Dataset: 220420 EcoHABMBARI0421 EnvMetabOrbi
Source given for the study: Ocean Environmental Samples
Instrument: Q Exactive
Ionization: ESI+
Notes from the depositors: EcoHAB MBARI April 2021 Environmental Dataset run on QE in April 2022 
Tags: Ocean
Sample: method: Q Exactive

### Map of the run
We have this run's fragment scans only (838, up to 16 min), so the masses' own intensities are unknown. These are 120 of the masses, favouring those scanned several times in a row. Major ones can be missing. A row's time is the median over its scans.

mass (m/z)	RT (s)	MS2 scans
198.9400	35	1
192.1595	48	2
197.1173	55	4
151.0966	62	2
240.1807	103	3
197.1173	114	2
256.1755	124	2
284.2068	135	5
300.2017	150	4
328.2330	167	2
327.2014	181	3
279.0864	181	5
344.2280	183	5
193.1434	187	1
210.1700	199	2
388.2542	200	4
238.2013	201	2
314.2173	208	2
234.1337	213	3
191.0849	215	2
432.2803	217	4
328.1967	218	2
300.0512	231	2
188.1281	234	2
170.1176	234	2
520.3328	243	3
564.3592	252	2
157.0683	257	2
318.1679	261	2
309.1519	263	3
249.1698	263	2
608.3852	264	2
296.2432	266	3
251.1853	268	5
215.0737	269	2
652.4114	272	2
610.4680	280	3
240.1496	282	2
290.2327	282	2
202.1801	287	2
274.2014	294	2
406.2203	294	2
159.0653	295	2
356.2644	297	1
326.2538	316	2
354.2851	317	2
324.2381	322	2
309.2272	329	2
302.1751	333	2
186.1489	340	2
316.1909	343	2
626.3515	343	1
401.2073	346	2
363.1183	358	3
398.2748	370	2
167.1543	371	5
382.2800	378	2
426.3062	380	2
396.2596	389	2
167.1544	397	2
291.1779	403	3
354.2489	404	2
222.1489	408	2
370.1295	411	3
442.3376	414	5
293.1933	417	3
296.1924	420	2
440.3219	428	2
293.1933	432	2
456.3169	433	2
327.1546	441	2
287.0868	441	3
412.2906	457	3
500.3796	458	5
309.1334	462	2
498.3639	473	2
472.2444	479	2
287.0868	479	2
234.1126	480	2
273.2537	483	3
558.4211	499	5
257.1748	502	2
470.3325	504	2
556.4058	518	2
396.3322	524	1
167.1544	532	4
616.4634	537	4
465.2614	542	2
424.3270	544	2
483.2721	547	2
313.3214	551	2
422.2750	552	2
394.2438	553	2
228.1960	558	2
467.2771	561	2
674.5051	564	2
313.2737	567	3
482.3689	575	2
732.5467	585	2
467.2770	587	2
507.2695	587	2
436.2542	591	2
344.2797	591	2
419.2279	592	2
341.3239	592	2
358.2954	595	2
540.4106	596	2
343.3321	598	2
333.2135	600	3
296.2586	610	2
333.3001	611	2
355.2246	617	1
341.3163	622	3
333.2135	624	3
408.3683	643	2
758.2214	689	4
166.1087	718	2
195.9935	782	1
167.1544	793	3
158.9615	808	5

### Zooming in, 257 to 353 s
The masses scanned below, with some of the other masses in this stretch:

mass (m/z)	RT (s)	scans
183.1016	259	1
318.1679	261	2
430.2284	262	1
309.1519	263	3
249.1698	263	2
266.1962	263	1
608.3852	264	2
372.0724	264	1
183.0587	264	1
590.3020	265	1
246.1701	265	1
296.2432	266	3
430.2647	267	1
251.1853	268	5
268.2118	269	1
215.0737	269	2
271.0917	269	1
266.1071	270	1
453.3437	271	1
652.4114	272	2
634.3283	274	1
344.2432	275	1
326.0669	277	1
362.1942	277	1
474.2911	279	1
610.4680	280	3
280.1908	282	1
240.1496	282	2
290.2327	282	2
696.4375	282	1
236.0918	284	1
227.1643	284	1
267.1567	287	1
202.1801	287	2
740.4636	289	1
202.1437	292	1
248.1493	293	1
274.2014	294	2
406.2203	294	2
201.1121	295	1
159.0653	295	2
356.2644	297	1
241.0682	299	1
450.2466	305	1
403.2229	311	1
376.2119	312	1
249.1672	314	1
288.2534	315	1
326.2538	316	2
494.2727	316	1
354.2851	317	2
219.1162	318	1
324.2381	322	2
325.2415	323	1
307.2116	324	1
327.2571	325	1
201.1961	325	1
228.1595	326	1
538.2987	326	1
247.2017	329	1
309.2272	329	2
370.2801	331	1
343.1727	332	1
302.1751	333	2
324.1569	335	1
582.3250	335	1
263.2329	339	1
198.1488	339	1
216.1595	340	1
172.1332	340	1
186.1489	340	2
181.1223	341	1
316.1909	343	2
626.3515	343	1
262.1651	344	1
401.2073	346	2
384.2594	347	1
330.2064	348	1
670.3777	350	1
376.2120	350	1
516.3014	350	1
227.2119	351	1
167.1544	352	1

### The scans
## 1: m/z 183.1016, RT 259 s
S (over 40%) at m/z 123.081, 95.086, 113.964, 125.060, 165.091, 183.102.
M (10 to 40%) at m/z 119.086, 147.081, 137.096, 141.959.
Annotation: Ion C10H15O3+, likely [M+H]+ of C10H14O3; structure open.
Peaks: 183.102 C10H15O3+ precursor; 165.091 C10H13O2+ loss of H2O; 147.081 C10H11O+ loss of 2 H2O; 137.096 C9H13O+ loss of CH2O2; 125.060 C7H9O2+ loss of C3H6O; 123.081 C8H11O+ loss of C2H4O2; 119.086 C9H11+ loss of CH2O2 + H2O; 95.086 C7H11+ loss of C3H4O3

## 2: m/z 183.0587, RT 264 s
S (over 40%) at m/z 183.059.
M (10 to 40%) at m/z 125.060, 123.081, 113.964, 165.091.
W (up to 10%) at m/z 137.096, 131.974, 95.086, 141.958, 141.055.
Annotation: Fragments with one fitting formula: 123.081 C8H11O+, 95.086 C7H11+.

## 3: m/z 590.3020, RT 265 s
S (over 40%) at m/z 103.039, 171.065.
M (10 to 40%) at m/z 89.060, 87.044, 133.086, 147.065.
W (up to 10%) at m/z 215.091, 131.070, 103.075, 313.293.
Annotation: Fragments with one fitting formula: 171.065 C8H11O4+, 147.065 C6H11O4+, 133.086 C6H13O3+, 131.070 C6H11O3+, 103.075 C5H11O2+, 103.039 C4H7O3+, 89.060 C4H9O2+, 87.044 C4H7O2+.

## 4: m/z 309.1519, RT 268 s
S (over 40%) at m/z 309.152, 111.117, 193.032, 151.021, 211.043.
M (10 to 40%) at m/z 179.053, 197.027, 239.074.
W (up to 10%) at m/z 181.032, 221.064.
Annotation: Ion formula C17H25O3S+; adduct and structure open.
Peaks: 309.152 C17H25O3S+ precursor; 239.074 C12H15O3S+ loss of C5H10; 221.064 C12H13O2S+ loss of C5H12O; 211.043 C10H11O3S+ loss of C7H14; 197.027 C9H9O3S+; 193.032 C10H9O2S+; 181.032 C9H9O2S+; 179.053 C10H11OS+; 151.021 C8H7OS+; 111.117 C8H15+

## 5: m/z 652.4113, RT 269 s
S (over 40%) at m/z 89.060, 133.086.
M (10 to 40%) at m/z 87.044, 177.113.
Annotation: C28H58O15, [M+NH4]+: HO-PEG14-OH or an isomer (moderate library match). OCCOCCOCCOCCOCCOCCOCCOCCOCCOCCOCCOCCOCCOCCO.
Peaks: 177.113 C8H17O4+; 133.086 C6H13O3+; 89.060 C4H9O2+; 87.044 C4H7O2+

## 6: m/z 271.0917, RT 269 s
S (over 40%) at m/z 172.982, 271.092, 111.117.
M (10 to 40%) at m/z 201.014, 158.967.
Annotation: Reads as metal adduct ion.

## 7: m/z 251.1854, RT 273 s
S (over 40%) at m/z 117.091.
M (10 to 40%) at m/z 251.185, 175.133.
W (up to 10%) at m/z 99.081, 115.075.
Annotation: Ion formula C12H27O5+; adduct and structure open.
Peaks: 251.185 C12H27O5+ precursor; 175.133 C9H19O3+ loss of C3H8O2; 117.091 C6H13O2+; 115.075 C6H11O2+; 99.081 C6H11O+

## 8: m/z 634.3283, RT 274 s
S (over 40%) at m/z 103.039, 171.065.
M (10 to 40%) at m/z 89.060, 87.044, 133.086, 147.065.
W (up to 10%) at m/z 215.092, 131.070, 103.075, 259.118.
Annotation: Fragments with one fitting formula: 171.065 C8H11O4+, 147.065 C6H11O4+, 133.086 C6H13O3+, 131.070 C6H11O3+, 103.075 C5H11O2+, 103.039 C4H7O3+, 89.060 C4H9O2+, 87.044 C4H7O2+.

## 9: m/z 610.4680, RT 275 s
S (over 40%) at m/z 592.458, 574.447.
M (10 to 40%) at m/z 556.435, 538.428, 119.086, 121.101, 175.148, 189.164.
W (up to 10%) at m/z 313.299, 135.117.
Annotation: Ion C35H64NO7+, likely [M+H]+ of C35H63NO7; structure open.
Peaks: 592.458 C35H62NO6+ loss of H2O; 574.447 C35H60NO5+ loss of 2 H2O; 556.435 C35H58NO4+ loss of 3 H2O; 538.428 C35H56NO3+; 189.164 C14H21+; 175.148 C13H19+; 135.117 C10H15+; 121.101 C9H13+; 119.086 C9H11+

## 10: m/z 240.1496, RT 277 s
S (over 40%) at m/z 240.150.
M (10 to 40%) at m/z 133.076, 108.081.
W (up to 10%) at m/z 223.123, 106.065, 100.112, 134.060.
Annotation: Best structure, with high confidence: Ditolylguanidine, Cc1ccccc1N=C(N)Nc1ccccc1C (C15H17N3, [M+H]+). Likely class: Benzene and substituted derivatives.
Possible structures for C15H17N3 [M+H]+ (probability): Ditolylguanidine, Cc1ccccc1N=C(N)Nc1ccccc1C: 0.95; none of these: 0.05
Peaks: 240.150 C15H18N3+ precursor; 223.123 C15H15N2+ loss of NH3; 133.076 C8H9N2+ (*C(N)=Nc1ccccc1C); 108.081 C7H10N+ (*Nc1ccccc1C); 106.065 C7H8N+ (*Nc1ccccc1C)

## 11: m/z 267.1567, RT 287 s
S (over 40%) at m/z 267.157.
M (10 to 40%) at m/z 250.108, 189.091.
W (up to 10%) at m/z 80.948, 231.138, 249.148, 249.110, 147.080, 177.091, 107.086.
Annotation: No annotation.

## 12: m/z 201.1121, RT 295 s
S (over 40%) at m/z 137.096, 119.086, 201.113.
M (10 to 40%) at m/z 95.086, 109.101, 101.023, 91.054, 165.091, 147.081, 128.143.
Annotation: Ion formula C10H17O4+; adduct and structure open.
Peaks: 201.113 C10H17O4+ precursor; 165.091 C10H13O2+ loss of 2 H2O; 147.081 C10H11O+ loss of 3 H2O; 137.096 C9H13O+ loss of CH2O2 + H2O; 119.086 C9H11+; 109.101 C8H13+ loss of C2H4O4; 101.023 C4H5O3+; 95.086 C7H11+; 91.054 C7H7+

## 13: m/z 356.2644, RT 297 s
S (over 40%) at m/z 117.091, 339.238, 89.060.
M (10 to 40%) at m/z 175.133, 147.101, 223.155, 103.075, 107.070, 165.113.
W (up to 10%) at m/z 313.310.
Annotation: Ion C16H38NO7+, likely [M+NH4]+ of C16H34O7; structure open. Likely class: Organooxygen compounds.
Possible structures for C16H34O7 [M+NH4]+ (probability): CC(CO)OCC(C)OCC(C)OCC(C)OCCOCCO (in silico): 0.14; CC(O)COC(C)COC(C)COC(C)COCCOCCO: 0.11; OCCCOCCCOCCCOCCCOCCOCCO (in silico): 0.03; none of these: 0.72
Peaks: 339.238 C16H35O7+ loss of NH3; 223.155 C10H23O5+; 175.133 C9H19O3+; 165.113 C7H17O4+; 147.101 C7H15O3+; 117.091 C6H13O2+; 107.070 C4H11O3+; 103.075 C5H11O2+; 89.060 C4H9O2+

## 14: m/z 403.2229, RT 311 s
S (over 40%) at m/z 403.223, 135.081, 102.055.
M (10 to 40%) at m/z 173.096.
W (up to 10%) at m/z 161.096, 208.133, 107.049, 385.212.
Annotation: Ion C22H31N2O5+, likely [M+H]+ of C22H30N2O5; structure open. Likely class: Benzene and substituted derivatives.
Possible structures for C22H30N2O5 [M+H]+ (probability): CC(C)(c1ccc(OCC(O)CN)cc1)c1ccc(OCC(O)CNC=O)cc1 (in silico): 0.12; none of these: 0.88
Peaks: 403.223 C22H31N2O5+ precursor; 385.212 C22H29N2O4+ loss of H2O; 208.133 C12H18NO2+; 173.096 C12H13O+; 161.096 C11H13O+; 135.081 C9H11O+; 107.049 C7H7O+; 102.055 C4H8NO2+

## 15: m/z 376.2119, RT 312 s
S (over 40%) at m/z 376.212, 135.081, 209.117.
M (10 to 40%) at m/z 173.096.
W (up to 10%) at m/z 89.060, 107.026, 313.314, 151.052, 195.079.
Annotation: Ion formula C21H30NO5+; adduct and structure open.
Peaks: 376.212 C21H30NO5+ precursor; 209.117 C12H17O3+; 173.096 C12H13O+; 135.081 C9H11O+

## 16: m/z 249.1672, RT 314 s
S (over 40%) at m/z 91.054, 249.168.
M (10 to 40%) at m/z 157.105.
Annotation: Tentative composition C16H25S+.
Peaks: 249.168 C16H25S+ precursor; 157.105 C9H17S+ loss of C7H8; 91.054 C7H7+

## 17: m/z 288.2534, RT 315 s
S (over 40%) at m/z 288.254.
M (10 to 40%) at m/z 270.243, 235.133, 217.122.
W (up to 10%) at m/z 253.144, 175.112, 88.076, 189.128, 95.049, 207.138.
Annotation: Ion C16H34NO3+, likely [M+H]+ of C16H33NO3; structure open.

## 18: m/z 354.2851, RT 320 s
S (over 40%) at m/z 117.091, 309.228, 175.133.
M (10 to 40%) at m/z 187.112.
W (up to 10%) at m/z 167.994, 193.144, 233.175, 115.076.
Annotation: Ion C17H40NO6+, likely [M+NH4]+ of C17H36O6; structure open. Likely class: Organooxygen compounds.
Possible structures for C17H36O6 [M+NH4]+ (probability): CCOCC(C)OCC(C)OCC(C)OCC(C)OCC(C)O: 0.43; CCOC(C)COC(C)COC(C)COC(C)COC(C)CO: 0.11; CCOCCCOCCCOCCCOCCCOCCCO (in silico): 0.03; none of these: 0.43
Peaks: 309.228 C15H33O6+ loss of C2H7N; 193.144 C9H21O4+; 175.133 C9H19O3+; 117.091 C6H13O2+; 115.076 C6H11O2+

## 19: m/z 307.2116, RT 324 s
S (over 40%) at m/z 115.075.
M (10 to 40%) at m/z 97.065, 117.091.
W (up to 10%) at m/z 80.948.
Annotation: Ion C15H31O6+, likely [M+H]+ of C15H30O6; structure open.
Peaks: 117.091 C6H13O2+; 115.075 C6H11O2+; 97.065 C6H9O+

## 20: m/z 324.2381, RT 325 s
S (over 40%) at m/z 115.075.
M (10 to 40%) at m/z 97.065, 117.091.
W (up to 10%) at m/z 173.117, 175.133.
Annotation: Elutes with scan 19, and together they fit one molecule, C15H30O6, as [M+H]+ there and [M+NH4]+ here. So this ion is probably C15H34NO6+.
Peaks: 175.133 C9H19O3+; 173.117 C9H17O3+; 117.091 C6H13O2+; 115.075 C6H11O2+; 97.065 C6H9O+

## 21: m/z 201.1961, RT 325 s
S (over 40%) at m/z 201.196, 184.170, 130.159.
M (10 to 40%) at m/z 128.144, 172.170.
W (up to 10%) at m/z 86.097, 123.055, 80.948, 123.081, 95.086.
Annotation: Ion C11H25N2O+, likely [M+H]+ of C11H24N2O; structure open. Likely class: Carboxylic acids and derivatives.
Possible structures for C11H24N2O [M+H]+ (probability): 3-amino-N-octylpropanamide, CCCCCCCCNC(=O)CCN: 0.46; none of these: 0.54
Peaks: 201.196 C11H25N2O+ precursor; 184.170 C11H22NO+ loss of NH3; 172.170 C10H22NO+ loss of CH3N; 130.159 C8H20N+ loss of C3H5NO; 128.144 C8H18N+ loss of C3H7NO; 95.086 C7H11+; 86.097 C5H12N+

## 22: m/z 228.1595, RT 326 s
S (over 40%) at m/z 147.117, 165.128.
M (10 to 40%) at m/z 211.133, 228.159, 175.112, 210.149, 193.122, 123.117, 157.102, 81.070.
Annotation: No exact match. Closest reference: a known compound, NC(CCCCCC(=O)O)CCCCC(=O)O ([M+H]+ 246.1700), shifted by -18.0106 (-H2O). 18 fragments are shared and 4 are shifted. Ion formula C12H22NO3+. The scaffold is a hypothesis.
Peaks: 228.159 C12H22NO3+ precursor; 211.133 C12H19O3+ loss of NH3; 193.122 C12H17O2+ loss of H2O + NH3; 175.112 C12H15O+ loss of 2 H2O + NH3; 165.128 C11H17O+ loss of CH5NO2; 157.102 C12H13+; 147.117 C11H15+; 123.117 C9H15+; 81.070 C6H9+

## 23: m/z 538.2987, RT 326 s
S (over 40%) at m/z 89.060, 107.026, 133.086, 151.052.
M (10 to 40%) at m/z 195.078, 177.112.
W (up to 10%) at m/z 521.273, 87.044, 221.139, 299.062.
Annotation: Ion C22H49ClNO11+, likely [M+NH4]+ of C22H45ClO11; structure open. Likely class: Organooxygen compounds.
Possible structures for C22H45ClO11 [M+NH4]+ (probability): OCCOCCOCCOCCOCCOCCOCCOCCOCCOCCOCCCl: 0.46; none of these: 0.54
Peaks: 521.273 C22H46ClO11+ loss of NH3; 221.139 C10H21O5+; 195.078 C8H16ClO3+; 177.112 C8H17O4+; 151.052 C6H12ClO2+; 133.086 C6H13O3+; 107.026 C4H8ClO+; 89.060 C4H9O2+; 87.044 C4H7O2+

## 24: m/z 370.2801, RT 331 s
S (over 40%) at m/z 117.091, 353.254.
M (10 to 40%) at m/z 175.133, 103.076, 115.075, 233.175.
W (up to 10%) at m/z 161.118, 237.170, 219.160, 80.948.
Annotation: Ion C17H40NO7+, likely [M+NH4]+ of C17H36O7; structure open. Likely class: Organooxygen compounds.
Peaks: 353.254 C17H37O7+ loss of NH3; 237.170 C11H25O5+; 175.133 C9H19O3+; 161.118 C8H17O3+; 117.091 C6H13O2+; 115.075 C6H11O2+; 103.076 C5H11O2+

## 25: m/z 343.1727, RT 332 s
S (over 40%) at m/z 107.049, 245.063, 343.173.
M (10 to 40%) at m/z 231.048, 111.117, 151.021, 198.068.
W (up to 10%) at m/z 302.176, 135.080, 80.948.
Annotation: Formula candidates: C21H27O2S+, score 0.62; C15H28NaO7+, score 0.20. Assuming C21H27O2S+: fragments: 245.063 C14H13O2S+, 231.048 C13H11O2S+, 151.021 C8H7OS+, 135.080 C9H11O+, 111.117 C8H15+, 107.049 C7H7O+.

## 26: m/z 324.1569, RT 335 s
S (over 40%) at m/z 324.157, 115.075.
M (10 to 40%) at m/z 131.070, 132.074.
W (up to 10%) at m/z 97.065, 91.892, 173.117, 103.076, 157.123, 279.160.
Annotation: Tentatively 4-[2-[4-(3-amino-2-hydroxypropoxy)phenyl]propan-2-yl]phenol, CC(C)(c1ccc(O)cc1)c1ccc(OCC(O)CN)cc1 (C18H23NO3, [M+Na]+). Likely class: Benzene and substituted derivatives. Another ion of the same compound would help confirm this.
Peaks: 324.157 C18H23NNaO3+ precursor; 173.117 C9H17O3+; 157.123 C9H17O2+; 131.070 C6H11O3+; 115.075 C6H11O2+; 103.076 C5H11O2+; 97.065 C6H9O+

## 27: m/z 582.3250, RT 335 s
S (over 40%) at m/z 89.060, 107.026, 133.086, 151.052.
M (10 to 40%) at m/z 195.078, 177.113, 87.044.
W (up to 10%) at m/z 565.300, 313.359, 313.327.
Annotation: Ion C24H53ClNO12+, likely [M+NH4]+ of C24H49ClO12; structure open. Likely class: Organooxygen compounds.
Possible structures for C24H49ClO12 [M+NH4]+ (probability): OCCOCCOCCOCCOCCOCCOCCOCCOCCOCCOCCOCCCl: 0.47; none of these: 0.53
Peaks: 565.300 C24H50ClO12+ loss of NH3; 195.078 C8H16ClO3+; 177.113 C8H17O4+; 151.052 C6H12ClO2+; 133.086 C6H13O3+; 107.026 C4H8ClO+; 89.060 C4H9O2+; 87.044 C4H7O2+

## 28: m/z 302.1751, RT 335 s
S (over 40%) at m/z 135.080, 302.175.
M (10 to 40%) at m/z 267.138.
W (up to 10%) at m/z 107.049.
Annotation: Elutes with scan 26, and the two masses fit one molecule, C18H23NO3, as [M+Na]+ there and [M+H]+ here. The ion is then C18H24NO3+.
Peaks: 302.175 C18H24NO3+ precursor; 267.138 C18H19O2+ loss of H2O + NH3; 135.080 C9H11O+; 107.049 C7H7O+

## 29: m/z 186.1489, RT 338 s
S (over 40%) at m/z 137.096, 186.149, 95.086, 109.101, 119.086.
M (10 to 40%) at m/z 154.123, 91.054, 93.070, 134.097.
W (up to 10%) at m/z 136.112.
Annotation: Level 3: related to the [M+H]+ ion of gabapentin, NCC1(CC(=O)O)CCCCC1, with +CH2 (+14.0157 Da). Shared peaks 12, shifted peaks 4. That gives C10H19NO2 ([M+H]+). Treat the relationship as a lead only.
Peaks: 186.149 C10H20NO2+ precursor; 154.123 C9H16NO+ loss of CH4O; 137.096 C9H13O+; 136.112 C9H14N+; 119.086 C9H11+; 109.101 C8H13+ loss of C2H7NO2; 95.086 C7H11+ loss of C3H9NO2; 93.070 C7H9+; 91.054 C7H7+

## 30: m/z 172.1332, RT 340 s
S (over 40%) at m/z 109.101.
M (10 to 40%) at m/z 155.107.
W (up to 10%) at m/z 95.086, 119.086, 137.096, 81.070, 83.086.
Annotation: Ion C9H18NO2+, likely [M+NH4]+ of C9H14O2; structure open.
Peaks: 155.107 C9H15O2+ loss of NH3; 137.096 C9H13O+ loss of H2O + NH3; 119.086 C9H11+ loss of 2 H2O + NH3; 109.101 C8H13+ loss of CH5NO2; 95.086 C7H11+ loss of C2H7NO2; 83.086 C6H11+ loss of C3H7NO2; 81.070 C6H9+ loss of C3H9NO2

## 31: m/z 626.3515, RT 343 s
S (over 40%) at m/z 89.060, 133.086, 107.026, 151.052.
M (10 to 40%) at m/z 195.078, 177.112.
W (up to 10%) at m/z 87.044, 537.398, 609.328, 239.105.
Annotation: Ion C26H57ClNO13+, likely [M+NH4]+ of C26H53ClO13; structure open. Likely class: Organooxygen compounds.
Possible structures for C26H53ClO13 [M+NH4]+ (probability): OCCOCCOCCOCCOCCOCCOCCOCCOCCOCCOCCOCCOCCCl: 0.43; none of these: 0.57
Peaks: 239.105 C10H20ClO4+; 195.078 C8H16ClO3+; 177.112 C8H17O4+; 151.052 C6H12ClO2+; 133.086 C6H13O3+; 107.026 C4H8ClO+; 89.060 C4H9O2+; 87.044 C4H7O2+

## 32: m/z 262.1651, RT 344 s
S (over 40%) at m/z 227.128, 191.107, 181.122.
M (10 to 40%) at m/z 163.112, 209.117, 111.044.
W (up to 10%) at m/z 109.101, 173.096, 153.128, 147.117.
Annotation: Ion C12H24NO5+, likely [M+NH4]+ of C12H20O5; structure open.
Peaks: 227.128 C12H19O4+ loss of H2O + NH3; 209.117 C12H17O3+ loss of 2 H2O + NH3; 191.107 C12H15O2+; 181.122 C11H17O2+; 173.096 C12H13O+; 163.112 C11H15O+; 153.128 C10H17O+; 147.117 C11H15+; 111.044 C6H7O2+; 109.101 C8H13+

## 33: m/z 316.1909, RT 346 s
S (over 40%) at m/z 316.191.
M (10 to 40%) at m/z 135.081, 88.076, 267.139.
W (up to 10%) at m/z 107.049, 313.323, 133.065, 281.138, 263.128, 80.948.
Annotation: Ion C19H26NO3+, likely [M+H]+ of C19H25NO3; structure open. Likely class: Benzene and substituted derivatives.
Possible structures for C19H25NO3 [M+H]+ (probability): CNCC(O)COc1ccc(C(C)(C)c2ccc(O)cc2)cc1 (in silico): 0.21; none of these: 0.79
Peaks: 316.191 C19H26NO3+ precursor; 267.139 C18H19O2+; 135.081 C9H11O+; 133.065 C9H9O+; 107.049 C7H7O+; 88.076 C4H10NO+

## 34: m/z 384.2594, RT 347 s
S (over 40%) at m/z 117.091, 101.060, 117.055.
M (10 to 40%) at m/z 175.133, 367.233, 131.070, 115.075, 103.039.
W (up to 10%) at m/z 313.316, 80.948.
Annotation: Ion C17H38NO8+, likely [M+NH4]+ of C17H34O8; structure open. A better scan would help confirm this.
Peaks: 367.233 C17H35O8+ loss of NH3; 175.133 C9H19O3+; 131.070 C6H11O3+; 117.091 C6H13O2+; 117.055 C5H9O3+; 115.075 C6H11O2+; 103.039 C4H7O3+; 101.060 C5H9O2+

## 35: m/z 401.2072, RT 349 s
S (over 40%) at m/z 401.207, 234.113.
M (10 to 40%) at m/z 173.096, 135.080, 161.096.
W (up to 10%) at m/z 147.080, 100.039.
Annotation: Ion C22H29N2O5+, likely [M+H]+ of C22H28N2O5; structure open.
Possible structures for C22H28N2O5 [M+H]+ (probability): CC(Cc1ccc(OCC2CNC(=O)O2)cc1)NCC(O)COc1ccccc1 (in silico): 0.20; none of these: 0.80
Peaks: 401.207 C22H29N2O5+ precursor; 234.113 C13H16NO3+; 173.096 C12H13O+; 161.096 C11H13O+; 147.080 C10H11O+; 135.080 C9H11O+; 100.039 C4H6NO2+

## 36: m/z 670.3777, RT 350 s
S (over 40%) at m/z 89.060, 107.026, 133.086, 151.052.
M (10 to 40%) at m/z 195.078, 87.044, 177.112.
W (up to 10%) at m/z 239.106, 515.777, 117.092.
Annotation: Ion C28H61ClNO14+, likely [M+NH4]+ of C28H57ClO14; structure open. Likely class: Organooxygen compounds.
Possible structures for C28H57ClO14 [M+NH4]+ (probability): OCCOCCOCCOCCOCCOCCOCCOCCOCCOCCOCCOCCOCCOCCCl: 0.47; none of these: 0.53
Peaks: 239.106 C16H15O2+; 195.078 C8H16ClO3+; 177.112 C8H17O4+; 151.052 C6H12ClO2+; 133.086 C6H13O3+; 117.092 C6H13O2+; 107.026 C4H8ClO+; 89.060 C4H9O2+; 87.044 C4H7O2+

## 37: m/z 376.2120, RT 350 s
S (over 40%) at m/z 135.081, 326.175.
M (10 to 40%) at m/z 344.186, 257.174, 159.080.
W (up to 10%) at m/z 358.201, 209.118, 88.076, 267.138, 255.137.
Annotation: Ion formula C21H30NO5+; adduct and structure open.
Peaks: 358.201 C21H28NO4+ loss of H2O; 344.186 C20H26NO4+ loss of CH4O; 326.175 C20H24NO3+; 267.138 C18H19O2+; 257.174 C14H25O4+; 209.118 C12H17O3+; 159.080 C11H11O+; 135.081 C9H11O+; 88.076 C4H10NO+

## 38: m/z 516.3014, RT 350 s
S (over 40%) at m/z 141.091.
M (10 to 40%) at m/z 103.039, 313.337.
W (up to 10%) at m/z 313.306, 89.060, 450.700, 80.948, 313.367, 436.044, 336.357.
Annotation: Fragments with one fitting formula: 141.091 C8H13O2+, 103.039 C4H7O3+, 89.060 C4H9O2+. Formula candidates: C22H46NO12+, score 0.34.

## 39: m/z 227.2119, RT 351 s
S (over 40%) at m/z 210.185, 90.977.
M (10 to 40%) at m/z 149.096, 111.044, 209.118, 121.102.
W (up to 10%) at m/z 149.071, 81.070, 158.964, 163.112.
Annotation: Ion C13H27N2O+, likely [M+H]+ of C13H26N2O; structure open.

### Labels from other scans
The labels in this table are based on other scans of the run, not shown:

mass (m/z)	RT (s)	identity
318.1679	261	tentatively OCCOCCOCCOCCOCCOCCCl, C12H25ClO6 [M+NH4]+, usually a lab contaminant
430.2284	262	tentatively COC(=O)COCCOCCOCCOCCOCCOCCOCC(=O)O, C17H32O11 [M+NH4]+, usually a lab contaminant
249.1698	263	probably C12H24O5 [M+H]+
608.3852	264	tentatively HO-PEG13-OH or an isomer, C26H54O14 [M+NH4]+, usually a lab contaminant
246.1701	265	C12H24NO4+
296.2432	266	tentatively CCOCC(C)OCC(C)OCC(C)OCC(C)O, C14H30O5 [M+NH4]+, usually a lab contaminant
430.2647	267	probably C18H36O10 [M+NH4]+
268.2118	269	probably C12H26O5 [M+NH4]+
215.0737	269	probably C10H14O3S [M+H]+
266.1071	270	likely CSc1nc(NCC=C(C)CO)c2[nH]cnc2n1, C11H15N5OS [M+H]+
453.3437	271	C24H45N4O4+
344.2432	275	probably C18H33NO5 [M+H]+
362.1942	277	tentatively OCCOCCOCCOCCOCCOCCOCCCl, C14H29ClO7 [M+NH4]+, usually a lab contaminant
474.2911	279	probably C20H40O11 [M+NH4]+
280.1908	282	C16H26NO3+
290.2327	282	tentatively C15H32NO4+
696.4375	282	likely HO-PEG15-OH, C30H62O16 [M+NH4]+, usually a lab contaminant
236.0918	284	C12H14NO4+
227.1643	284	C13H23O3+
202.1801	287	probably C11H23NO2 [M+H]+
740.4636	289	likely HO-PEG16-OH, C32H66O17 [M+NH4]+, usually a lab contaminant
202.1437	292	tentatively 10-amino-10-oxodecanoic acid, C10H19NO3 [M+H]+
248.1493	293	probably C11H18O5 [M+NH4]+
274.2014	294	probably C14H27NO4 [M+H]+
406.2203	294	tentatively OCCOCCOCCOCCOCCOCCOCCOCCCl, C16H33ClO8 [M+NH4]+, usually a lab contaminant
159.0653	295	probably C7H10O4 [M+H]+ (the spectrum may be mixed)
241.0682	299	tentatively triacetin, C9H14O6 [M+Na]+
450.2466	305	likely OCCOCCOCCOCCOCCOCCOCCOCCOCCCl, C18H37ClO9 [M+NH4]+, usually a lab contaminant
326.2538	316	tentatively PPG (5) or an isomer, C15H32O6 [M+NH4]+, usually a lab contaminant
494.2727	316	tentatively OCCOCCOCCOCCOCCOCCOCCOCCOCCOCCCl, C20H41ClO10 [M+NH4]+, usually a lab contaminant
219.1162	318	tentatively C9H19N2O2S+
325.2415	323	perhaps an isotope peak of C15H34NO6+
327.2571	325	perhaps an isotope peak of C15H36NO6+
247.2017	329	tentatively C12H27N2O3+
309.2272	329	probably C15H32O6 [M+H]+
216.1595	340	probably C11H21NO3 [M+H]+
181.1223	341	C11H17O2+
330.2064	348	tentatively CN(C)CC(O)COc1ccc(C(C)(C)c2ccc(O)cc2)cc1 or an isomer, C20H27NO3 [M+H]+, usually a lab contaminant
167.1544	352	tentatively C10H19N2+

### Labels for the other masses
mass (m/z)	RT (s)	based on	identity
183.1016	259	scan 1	probably C10H14O3 [M+H]+
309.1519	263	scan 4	C17H25O3S+
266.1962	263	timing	probably [M+NH4]+ of the molecule that gives 249.1698 (C12H24O5)
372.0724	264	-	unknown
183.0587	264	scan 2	unknown
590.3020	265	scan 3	unknown
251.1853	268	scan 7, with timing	probably [M+H]+ of the molecule that gives 268.2118 (C12H26O5)
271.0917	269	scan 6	probably a metal adduct ion
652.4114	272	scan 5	tentatively HO-PEG14-OH or an isomer, C28H58O15 [M+NH4]+, usually a lab contaminant
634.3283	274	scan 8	unknown
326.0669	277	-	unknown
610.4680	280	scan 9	probably C35H63NO7 [M+H]+
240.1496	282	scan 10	Ditolylguanidine, C15H17N3 [M+H]+, usually a lab contaminant
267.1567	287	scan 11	unknown
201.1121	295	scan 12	C10H17O4+
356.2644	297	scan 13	probably C16H34O7 [M+NH4]+
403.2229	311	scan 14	probably C22H30N2O5 [M+H]+
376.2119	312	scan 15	C21H30NO5+
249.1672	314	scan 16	tentatively C16H25S+
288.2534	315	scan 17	probably C16H33NO3 [M+H]+
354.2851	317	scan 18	probably C17H36O6 [M+NH4]+
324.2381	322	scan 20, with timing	probably [M+NH4]+ of the molecule that gives 307.2116 (C15H30O6)
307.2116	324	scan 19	probably C15H30O6 [M+H]+
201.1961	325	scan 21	probably C11H24N2O [M+H]+
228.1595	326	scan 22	C12H22NO3+
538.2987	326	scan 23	probably C22H45ClO11 [M+NH4]+, in a PEG-type series, so probably a contaminant
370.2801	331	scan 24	probably C17H36O7 [M+NH4]+
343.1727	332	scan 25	unknown
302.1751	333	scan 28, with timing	probably [M+H]+ of the molecule that gives 324.1569 (C18H23NO3), usually a lab contaminant
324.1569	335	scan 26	tentatively 4-[2-[4-(3-amino-2-hydroxypropoxy)phenyl]propan-2-yl]phenol, C18H23NO3 [M+Na]+, usually a lab contaminant
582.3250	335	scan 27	probably C24H49ClO12 [M+NH4]+, in a PEG-type series, so probably a contaminant
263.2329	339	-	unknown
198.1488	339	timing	probably [M+H-H2O]+ of the molecule that gives 216.1595 (C11H21NO3)
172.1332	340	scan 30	probably C9H14O2 [M+NH4]+
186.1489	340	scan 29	probably C10H19NO2 [M+H]+
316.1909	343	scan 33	probably C19H25NO3 [M+H]+
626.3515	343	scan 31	probably C26H53ClO13 [M+NH4]+, in a PEG-type series, so probably a contaminant
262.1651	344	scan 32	probably C12H20O5 [M+NH4]+
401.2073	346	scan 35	probably C22H28N2O5 [M+H]+
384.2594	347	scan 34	probably C17H34O8 [M+NH4]+
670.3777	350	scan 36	probably C28H57ClO14 [M+NH4]+, in a PEG-type series, so probably a contaminant
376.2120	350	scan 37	C21H30NO5+
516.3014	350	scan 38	unknown
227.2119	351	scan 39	probably C13H26N2O [M+H]+

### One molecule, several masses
- At 263 s, 2 masses probably come from one molecule, C12H24O5: 249.1698 [M+H]+ and 266.1962 [M+NH4]+.
- At 269 s, 2 masses probably come from one molecule, C12H26O5: 268.2118 [M+NH4]+ and 251.1853 [M+H]+.
- At 324 s, 2 masses probably come from one molecule, C15H30O6: 307.2116 [M+H]+ and 324.2381 [M+NH4]+.
- At 335 s, 2 masses probably come from one molecule, tentatively 4-[2-[4-(3-amino-2-hydroxypropoxy)phenyl]propan-2-yl]phenol (C18H23NO3), usually a lab contaminant: 324.1569 [M+Na]+ and 302.1751 [M+H]+.
- At 340 s, 2 masses probably come from one molecule, C11H21NO3: 216.1595 [M+H]+ and 198.1488 [M+H-H2O]+.